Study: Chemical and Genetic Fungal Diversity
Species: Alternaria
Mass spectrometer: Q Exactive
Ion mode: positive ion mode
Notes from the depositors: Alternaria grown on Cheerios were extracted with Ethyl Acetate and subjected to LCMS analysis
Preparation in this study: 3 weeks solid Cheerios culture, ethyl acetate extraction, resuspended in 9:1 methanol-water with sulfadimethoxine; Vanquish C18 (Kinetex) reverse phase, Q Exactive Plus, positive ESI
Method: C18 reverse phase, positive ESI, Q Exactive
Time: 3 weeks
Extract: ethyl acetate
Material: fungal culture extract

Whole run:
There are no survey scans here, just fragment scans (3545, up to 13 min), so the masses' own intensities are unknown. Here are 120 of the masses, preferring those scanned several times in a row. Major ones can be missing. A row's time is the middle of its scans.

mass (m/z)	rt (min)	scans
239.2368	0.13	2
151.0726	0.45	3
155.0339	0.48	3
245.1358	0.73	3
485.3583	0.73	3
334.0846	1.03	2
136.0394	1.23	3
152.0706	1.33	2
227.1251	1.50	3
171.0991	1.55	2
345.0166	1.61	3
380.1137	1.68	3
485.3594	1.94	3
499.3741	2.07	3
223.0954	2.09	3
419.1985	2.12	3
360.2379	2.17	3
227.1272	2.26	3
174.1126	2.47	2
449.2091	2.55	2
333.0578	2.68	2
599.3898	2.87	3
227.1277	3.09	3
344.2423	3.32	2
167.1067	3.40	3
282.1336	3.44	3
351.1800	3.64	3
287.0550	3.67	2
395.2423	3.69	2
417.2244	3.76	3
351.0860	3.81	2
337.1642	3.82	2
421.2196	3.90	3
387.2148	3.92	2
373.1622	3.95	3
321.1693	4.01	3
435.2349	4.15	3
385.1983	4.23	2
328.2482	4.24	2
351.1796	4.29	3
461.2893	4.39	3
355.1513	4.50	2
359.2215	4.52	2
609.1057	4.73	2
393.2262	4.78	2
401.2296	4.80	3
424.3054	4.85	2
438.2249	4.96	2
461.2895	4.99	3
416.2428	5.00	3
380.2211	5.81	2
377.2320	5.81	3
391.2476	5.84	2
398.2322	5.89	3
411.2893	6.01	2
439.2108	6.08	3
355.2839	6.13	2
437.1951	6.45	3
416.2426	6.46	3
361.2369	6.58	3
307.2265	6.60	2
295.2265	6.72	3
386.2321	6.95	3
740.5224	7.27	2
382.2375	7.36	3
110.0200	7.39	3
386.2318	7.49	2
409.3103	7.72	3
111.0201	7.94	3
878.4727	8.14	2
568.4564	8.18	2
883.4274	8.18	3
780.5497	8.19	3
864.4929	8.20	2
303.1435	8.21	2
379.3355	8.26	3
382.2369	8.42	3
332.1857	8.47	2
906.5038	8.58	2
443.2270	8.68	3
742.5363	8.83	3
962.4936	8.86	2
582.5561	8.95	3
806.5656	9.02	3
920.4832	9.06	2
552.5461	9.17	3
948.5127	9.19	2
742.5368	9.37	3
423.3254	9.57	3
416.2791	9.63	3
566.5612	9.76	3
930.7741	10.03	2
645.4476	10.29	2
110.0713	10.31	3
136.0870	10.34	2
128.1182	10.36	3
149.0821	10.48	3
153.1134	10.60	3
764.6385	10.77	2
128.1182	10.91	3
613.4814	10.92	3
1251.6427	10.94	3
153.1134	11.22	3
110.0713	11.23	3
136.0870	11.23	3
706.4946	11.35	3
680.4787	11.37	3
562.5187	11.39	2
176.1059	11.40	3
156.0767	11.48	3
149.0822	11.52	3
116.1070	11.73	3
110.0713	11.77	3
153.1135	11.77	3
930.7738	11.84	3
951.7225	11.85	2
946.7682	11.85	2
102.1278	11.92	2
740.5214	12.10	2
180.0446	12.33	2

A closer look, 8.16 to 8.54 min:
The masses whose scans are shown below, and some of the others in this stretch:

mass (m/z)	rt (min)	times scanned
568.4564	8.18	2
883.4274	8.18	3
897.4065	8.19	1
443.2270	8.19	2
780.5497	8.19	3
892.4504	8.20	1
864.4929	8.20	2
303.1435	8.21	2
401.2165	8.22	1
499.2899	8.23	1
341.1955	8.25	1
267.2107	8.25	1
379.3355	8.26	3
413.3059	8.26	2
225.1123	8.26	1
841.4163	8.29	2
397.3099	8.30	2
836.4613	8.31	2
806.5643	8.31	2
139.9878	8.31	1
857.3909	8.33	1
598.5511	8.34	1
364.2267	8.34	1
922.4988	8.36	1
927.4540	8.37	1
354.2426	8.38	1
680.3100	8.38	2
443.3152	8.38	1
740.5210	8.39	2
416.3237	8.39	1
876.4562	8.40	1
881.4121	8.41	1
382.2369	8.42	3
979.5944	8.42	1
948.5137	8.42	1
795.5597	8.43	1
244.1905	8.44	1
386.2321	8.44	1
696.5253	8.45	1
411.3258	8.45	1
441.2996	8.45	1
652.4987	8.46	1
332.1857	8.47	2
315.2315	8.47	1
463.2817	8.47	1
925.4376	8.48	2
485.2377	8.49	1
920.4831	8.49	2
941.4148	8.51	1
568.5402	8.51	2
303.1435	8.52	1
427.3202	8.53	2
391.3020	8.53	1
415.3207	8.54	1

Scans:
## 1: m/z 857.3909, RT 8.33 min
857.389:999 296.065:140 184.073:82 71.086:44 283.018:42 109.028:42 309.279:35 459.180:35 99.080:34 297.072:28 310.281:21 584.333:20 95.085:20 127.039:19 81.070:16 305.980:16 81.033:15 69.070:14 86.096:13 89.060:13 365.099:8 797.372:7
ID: Small ions: 127.039 C6H7O3+, 109.028 C6H5O2+, 99.080 C6H11O+, 95.085 C7H11+, 89.060 C4H9O2+, 86.096 C5H12N+, 81.070 C6H9+, 81.033 C5H5O+, 71.086 C5H11+, 69.070 C5H9+. No confident formula. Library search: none.

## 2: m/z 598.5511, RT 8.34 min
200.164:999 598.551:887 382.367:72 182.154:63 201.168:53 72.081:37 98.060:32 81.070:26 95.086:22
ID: Ion formula probably C35H72N3O4+.
Peak assignments:
182.154 C11H20NO+
200.164 C11H22NO2+
382.367 C24H48NO2+
598.551 C35H72N3O4+ (precursor)

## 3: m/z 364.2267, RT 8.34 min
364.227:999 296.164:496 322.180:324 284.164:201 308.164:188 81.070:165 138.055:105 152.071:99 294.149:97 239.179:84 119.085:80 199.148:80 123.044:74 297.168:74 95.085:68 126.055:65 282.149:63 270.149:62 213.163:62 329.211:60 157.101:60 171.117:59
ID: Ion formula probably C24H30NO2+. This ion alone may not settle the call.
Peak assignments:
81.070 C6H9+
95.085 C7H11+
119.085 C9H11+
123.044 C7H7O2+
126.055 C6H8NO2+
138.055 C7H8NO2+
152.071 C8H10NO2+
157.101 C12H13+
171.117 C13H15+
199.148 C15H19+
213.163 C16H21+
239.179 C18H23+
270.149 C17H20NO2+
282.149 C18H20NO2+
284.164 C18H22NO2+
294.149 C19H20NO2+
296.164 C19H22NO2+
308.164 C20H22NO2+
322.180 C21H24NO2+
364.227 C24H30NO2+ (precursor)

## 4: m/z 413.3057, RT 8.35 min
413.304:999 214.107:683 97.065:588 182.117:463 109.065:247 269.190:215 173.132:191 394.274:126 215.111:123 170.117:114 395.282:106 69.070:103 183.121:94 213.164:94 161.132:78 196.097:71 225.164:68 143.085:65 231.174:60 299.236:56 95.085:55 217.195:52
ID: Ion formula probably C27H41O3+.

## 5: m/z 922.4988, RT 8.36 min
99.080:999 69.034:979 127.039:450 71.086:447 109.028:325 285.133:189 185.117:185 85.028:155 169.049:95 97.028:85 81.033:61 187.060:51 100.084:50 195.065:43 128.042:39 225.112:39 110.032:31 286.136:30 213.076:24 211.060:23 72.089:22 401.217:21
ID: Ion formula probably C44H76NO19+.
Peak assignments:
69.034 C4H5O+
71.086 C5H11+
81.033 C5H5O+
85.028 C4H5O2+
97.028 C5H5O2+
99.080 C6H11O+
109.028 C6H5O2+
127.039 C6H7O3+
169.049 C8H9O4+
185.117 C10H17O3+
187.060 C8H11O5+
195.065 C10H11O4+
285.133 C14H21O6+

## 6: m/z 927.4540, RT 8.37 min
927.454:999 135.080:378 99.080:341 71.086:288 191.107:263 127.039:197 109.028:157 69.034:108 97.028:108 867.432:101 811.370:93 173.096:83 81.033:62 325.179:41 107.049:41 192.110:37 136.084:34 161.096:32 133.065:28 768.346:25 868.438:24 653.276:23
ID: Neutral losses: C2H4O2 to 867.432. Small ions: 135.080 C9H11O+, 127.039 C6H7O3+, 109.028 C6H5O2+, 107.049 C7H7O+, 99.080 C6H11O+, 97.028 C5H5O2+, 81.033 C5H5O+, 71.086 C5H11+, 69.034 C4H5O+. No confident formula. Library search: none.

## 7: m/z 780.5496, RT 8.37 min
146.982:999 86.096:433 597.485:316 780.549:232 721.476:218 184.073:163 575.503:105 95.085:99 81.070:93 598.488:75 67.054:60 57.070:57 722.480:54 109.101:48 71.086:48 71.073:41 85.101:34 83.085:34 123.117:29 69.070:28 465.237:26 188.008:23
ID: C42H80NNaO8P+; most likely C42H80NO8P as [M+Na]+. No structure assigned.
Peak assignments:
57.070 C4H9+
67.054 C5H7+
71.086 C5H11+
81.070 C6H9+
86.096 C5H12N+
95.085 C7H11+
109.101 C8H13+
146.982 C2H5NaO4P+
721.476 C39H71NaO8P+
780.549 C42H80NNaO8P+ (precursor)

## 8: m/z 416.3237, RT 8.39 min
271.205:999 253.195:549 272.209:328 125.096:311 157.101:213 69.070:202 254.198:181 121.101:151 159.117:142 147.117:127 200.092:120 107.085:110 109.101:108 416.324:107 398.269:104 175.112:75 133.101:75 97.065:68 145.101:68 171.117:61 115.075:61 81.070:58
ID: Tentatively diosgenin, CC1CCC2(OC1)OC1CC3C4CC=C5CC(O)CCC5(C)C4CCC3(C)C1C2C or a related isomer (C27H42O3, [M+H]+). What was isolated is the M+1 isotope of that ion.

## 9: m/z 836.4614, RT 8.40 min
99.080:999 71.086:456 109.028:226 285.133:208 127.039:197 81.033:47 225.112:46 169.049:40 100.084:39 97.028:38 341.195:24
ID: Small ions: 127.039 C6H7O3+, 109.028 C6H5O2+, 99.080 C6H11O+, 71.086 C5H11+. No confident formula. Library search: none.

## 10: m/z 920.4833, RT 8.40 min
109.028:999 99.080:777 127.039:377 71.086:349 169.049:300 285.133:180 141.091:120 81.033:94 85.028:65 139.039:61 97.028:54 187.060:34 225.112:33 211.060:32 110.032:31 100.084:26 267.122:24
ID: C44H74NO19+; most likely C44H70O19 as [M+NH4]+. No structure assigned.
Peak assignments:
71.086 C5H11+
81.033 C5H5O+
85.028 C4H5O2+
97.028 C5H5O2+
99.080 C6H11O+
109.028 C6H5O2+
127.039 C6H7O3+
139.039 C7H7O3+
141.091 C8H13O2+
169.049 C8H9O4+
285.133 C14H21O6+

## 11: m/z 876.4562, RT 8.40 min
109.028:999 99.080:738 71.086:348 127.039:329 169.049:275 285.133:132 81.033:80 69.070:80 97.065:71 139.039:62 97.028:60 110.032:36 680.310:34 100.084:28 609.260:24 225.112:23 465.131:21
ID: Ion formula probably C42H70NO18+.
Peak assignments:
69.070 C5H9+
71.086 C5H11+
81.033 C5H5O+
97.028 C5H5O2+
97.065 C6H9O+
99.080 C6H11O+
109.028 C6H5O2+
127.039 C6H7O3+
139.039 C7H7O3+
169.049 C8H9O4+
285.133 C14H21O6+

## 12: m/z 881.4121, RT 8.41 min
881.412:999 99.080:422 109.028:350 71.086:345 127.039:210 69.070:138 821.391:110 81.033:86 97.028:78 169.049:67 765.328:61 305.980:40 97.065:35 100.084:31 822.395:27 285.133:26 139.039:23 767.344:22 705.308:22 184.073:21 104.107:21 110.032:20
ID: Neutral losses: C2H4O2 to 821.391. Small ions: 169.049 C8H9O4+, 139.039 C7H7O3+, 127.039 C6H7O3+, 109.028 C6H5O2+, 99.080 C6H11O+, 97.065 C6H9O+, 97.028 C5H5O2+, 81.033 C5H5O+, 71.086 C5H11+, 69.070 C5H9+. No confident formula. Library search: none.

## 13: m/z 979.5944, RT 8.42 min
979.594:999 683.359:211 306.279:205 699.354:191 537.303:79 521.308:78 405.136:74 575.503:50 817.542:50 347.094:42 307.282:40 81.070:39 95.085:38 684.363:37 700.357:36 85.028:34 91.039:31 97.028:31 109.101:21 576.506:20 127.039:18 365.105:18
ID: Neutral losses: C6H10O5 to 817.542. Small ions: 127.039 C6H7O3+, 109.101 C8H13+, 97.028 C5H5O2+, 95.085 C7H11+, 91.039 C3H7O3+, 85.028 C4H5O2+, 81.070 C6H9+. No confident formula. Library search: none.

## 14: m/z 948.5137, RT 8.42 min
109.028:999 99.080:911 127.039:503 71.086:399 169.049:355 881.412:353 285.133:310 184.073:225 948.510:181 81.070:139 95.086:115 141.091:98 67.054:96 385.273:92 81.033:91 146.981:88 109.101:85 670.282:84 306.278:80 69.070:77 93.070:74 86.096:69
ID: Ion formula probably C46H78NO19+.
Peak assignments:
67.054 C5H7+
69.070 C5H9+
71.086 C5H11+
81.033 C5H5O+
81.070 C6H9+
93.070 C7H9+
95.086 C7H11+
99.080 C6H11O+
109.028 C6H5O2+
109.101 C8H13+
127.039 C6H7O3+
141.091 C8H13O2+
169.049 C8H9O4+
285.133 C14H21O6+
385.273 C25H37O3+
948.510 C46H78NO19+ (precursor)

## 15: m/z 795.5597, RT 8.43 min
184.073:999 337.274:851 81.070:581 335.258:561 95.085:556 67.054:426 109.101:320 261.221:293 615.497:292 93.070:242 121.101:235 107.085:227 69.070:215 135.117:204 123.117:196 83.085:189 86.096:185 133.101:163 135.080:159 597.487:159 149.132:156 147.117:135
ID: Neutral losses: C6H12O6 to 615.497. Small ions: 149.132 C11H17+, 147.117 C11H15+, 135.117 C10H15+, 135.080 C9H11O+, 133.101 C10H13+, 123.117 C9H15+, 109.101 C8H13+, 107.085 C8H11+, 95.085 C7H11+, 93.070 C7H9+, 86.096 C5H12N+, 83.085 C6H11+, 81.070 C6H9+, 69.070 C5H9+, 67.054 C5H7+. No confident formula. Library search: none.

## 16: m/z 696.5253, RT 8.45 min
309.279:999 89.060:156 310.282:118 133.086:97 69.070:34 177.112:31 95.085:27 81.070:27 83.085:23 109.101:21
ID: Tentatively CCCCCCCCC=CCCCCCCCC(=O)OCCOCCOCCOCCOCCOCCOCCOCCOCCO or a related isomer (C36H70O11, [M+NH4]+).
Peak assignments:
89.060 C4H9O2+
133.086 C6H13O3+
309.279 C20H37O2+

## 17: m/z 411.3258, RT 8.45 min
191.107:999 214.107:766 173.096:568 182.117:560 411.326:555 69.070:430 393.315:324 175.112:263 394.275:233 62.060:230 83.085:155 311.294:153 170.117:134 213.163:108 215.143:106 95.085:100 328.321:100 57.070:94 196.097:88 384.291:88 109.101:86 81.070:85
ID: Tentatively CC(C)C(C)C=CC(C)C1CCC2C3=C(CCC21C)C1(C)CCC(O)CC1=CC3=O or a related isomer (C28H42O2, [M+H]+).
Peak assignments:
57.070 C4H9+
69.070 C5H9+
81.070 C6H9+
83.085 C6H11+
95.085 C7H11+
109.101 C8H13+
173.096 C12H13O+
175.112 C12H15O+
191.107 C12H15O2+
213.163 C16H21+
215.143 C15H19O+
311.294 C20H39O2+
393.315 C28H41O+
411.326 C28H43O2+ (precursor)
Structure candidates, most likely first:
36% CC(C)C(C)C=CC(C)C1CCC2C3=C(CCC21C)C1(C)CCC(O)CC1=CC3=O as [M+H]+
5% Ergosterol peroxide, CC(C)C(C)C=CC(C)C1CCC2C1(C)CCC1C23C=CC2(CC(O)CCC12C)OO3 as [M+H-H2O]+
59% none of these

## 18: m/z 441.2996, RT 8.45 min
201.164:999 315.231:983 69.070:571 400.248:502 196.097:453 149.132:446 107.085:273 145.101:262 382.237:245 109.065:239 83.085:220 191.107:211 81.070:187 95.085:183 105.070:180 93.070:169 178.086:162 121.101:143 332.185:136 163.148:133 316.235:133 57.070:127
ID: C28H41O4+; most likely C28H40O4 as [M+H]+. No structure assigned.
Peak assignments:
57.070 C4H9+
69.070 C5H9+
81.070 C6H9+
83.085 C6H11+
93.070 C7H9+
95.085 C7H11+
105.070 C8H9+
107.085 C8H11+
109.065 C7H9O+
145.101 C11H13+
149.132 C11H17+
163.148 C12H19+
191.107 C12H15O2+
201.164 C15H21+
315.231 C21H31O2+

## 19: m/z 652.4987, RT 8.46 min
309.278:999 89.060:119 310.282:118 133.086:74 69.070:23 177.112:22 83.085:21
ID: Tentatively CCCCCCCCC=CCCCCCCCC(=O)OCCOCCOCCOCCOCCOCCOCCOCCO or a related isomer (C34H66O10, [M+NH4]+).
Peak assignments:
309.278 C20H37O2+

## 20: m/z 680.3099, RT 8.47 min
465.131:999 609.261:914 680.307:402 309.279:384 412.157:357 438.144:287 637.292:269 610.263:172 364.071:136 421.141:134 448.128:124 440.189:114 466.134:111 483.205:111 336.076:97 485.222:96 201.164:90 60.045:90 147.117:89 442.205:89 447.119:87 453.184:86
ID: Small ions: 147.117 C11H15+, 60.045 C2H6NO+. No confident formula. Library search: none.

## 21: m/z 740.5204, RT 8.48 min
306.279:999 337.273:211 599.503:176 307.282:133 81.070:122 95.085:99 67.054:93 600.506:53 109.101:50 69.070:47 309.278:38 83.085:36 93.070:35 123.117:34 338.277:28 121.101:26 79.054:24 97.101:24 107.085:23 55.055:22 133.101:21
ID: C41H75NO8P+; most likely C41H74NO8P as [M+H]+. No structure assigned. Class: Glycerophospholipids.
Peak assignments:
67.054 C5H7+
69.070 C5H9+
81.070 C6H9+
95.085 C7H11+
109.101 C8H13+
306.279 C20H36NO+
337.273 C21H37O3+
599.503 C39H67O4+

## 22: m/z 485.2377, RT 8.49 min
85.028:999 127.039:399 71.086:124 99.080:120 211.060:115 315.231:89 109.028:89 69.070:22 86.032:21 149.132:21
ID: Ion formula probably C24H37O10+.
Peak assignments:
71.086 C5H11+
85.028 C4H5O2+
99.080 C6H11O+
109.028 C6H5O2+
127.039 C6H7O3+
211.060 C10H11O5+
315.231 C21H31O2+

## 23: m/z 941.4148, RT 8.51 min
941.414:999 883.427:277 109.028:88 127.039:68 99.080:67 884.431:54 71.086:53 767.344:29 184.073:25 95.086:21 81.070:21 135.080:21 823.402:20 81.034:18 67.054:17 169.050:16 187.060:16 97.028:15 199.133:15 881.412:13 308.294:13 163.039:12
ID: Elutes with scan 10, and together they fit one molecule, C44H70O19, as [M+NH4]+ there and [M+K]+ here. So this ion is probably C44H70KO19+.

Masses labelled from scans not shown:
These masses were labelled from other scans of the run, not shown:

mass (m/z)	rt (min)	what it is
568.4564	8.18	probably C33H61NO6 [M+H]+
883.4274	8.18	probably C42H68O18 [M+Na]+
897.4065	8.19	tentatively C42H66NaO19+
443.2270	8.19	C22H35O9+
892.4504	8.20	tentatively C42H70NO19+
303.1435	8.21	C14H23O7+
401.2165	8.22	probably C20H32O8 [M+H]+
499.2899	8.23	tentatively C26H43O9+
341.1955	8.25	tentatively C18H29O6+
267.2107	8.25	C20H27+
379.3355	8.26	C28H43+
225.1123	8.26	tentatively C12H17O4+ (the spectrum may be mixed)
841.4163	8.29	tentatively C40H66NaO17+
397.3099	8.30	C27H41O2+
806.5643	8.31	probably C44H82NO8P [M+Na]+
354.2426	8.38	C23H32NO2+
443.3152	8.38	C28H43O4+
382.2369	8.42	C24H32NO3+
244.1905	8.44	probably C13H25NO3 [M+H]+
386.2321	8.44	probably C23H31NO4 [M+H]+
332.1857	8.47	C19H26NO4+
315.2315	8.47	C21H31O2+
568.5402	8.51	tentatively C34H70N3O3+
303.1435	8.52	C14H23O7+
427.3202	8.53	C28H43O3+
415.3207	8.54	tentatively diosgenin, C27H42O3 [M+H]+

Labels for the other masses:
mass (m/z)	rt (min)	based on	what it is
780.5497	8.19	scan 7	probably C42H80NO8P [M+Na]+
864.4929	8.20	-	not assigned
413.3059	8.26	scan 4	tentatively C27H41O3+
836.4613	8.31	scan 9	not assigned
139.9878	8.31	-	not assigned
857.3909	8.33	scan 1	not assigned
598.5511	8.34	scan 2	tentatively C35H72N3O4+
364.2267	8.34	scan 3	tentatively C24H30NO2+
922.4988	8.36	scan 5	tentatively C44H76NO19+
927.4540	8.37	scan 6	not assigned
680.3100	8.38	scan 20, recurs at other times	not assigned (perhaps background, or a peak's tail)
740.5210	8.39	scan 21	probably C41H74NO8P [M+H]+
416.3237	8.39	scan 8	perhaps an isotope peak of C27H43O3+
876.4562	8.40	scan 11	tentatively C42H70NO18+
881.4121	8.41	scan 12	not assigned
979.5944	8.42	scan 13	not assigned
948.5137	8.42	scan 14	tentatively C46H78NO19+
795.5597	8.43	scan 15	not assigned
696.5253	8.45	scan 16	tentatively CCCCCCCCC=CCCCCCCCC(=O)OCCOCCOCCOCCOCCOCCOCCOCCOCCO or an isomer, C36H70O11 [M+NH4]+, usually a lab contaminant
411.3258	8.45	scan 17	tentatively CC(C)C(C)C=CC(C)C1CCC2C3=C(CCC21C)C1(C)CCC(O)CC1=CC3=O or an isomer, C28H42O2 [M+H]+
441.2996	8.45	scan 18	probably C28H40O4 [M+H]+
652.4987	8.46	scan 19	tentatively CCCCCCCCC=CCCCCCCCC(=O)OCCOCCOCCOCCOCCOCCOCCOCCO or an isomer, C34H66O10 [M+NH4]+, usually a lab contaminant
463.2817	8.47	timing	probably [M+Na]+ of the molecule that gives 441.2996 (C28H40O4)
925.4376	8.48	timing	probably [M+Na]+ of the molecule that gives 920.4831 (C44H70O19)
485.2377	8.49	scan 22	tentatively C24H37O10+
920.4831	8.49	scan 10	probably C44H70O19 [M+NH4]+
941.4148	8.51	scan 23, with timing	probably [M+K]+ of the molecule that gives 920.4831 (C44H70O19)
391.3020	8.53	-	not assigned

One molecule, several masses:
- At 8.45 min, 2 masses probably come from one molecule, C28H40O4: 441.2996 [M+H]+ and 463.2817 [M+Na]+.
- At 8.49 min, 3 masses probably come from one molecule, C44H70O19: 920.4831 [M+NH4]+, 925.4376 [M+Na]+ and 941.4148 [M+K]+.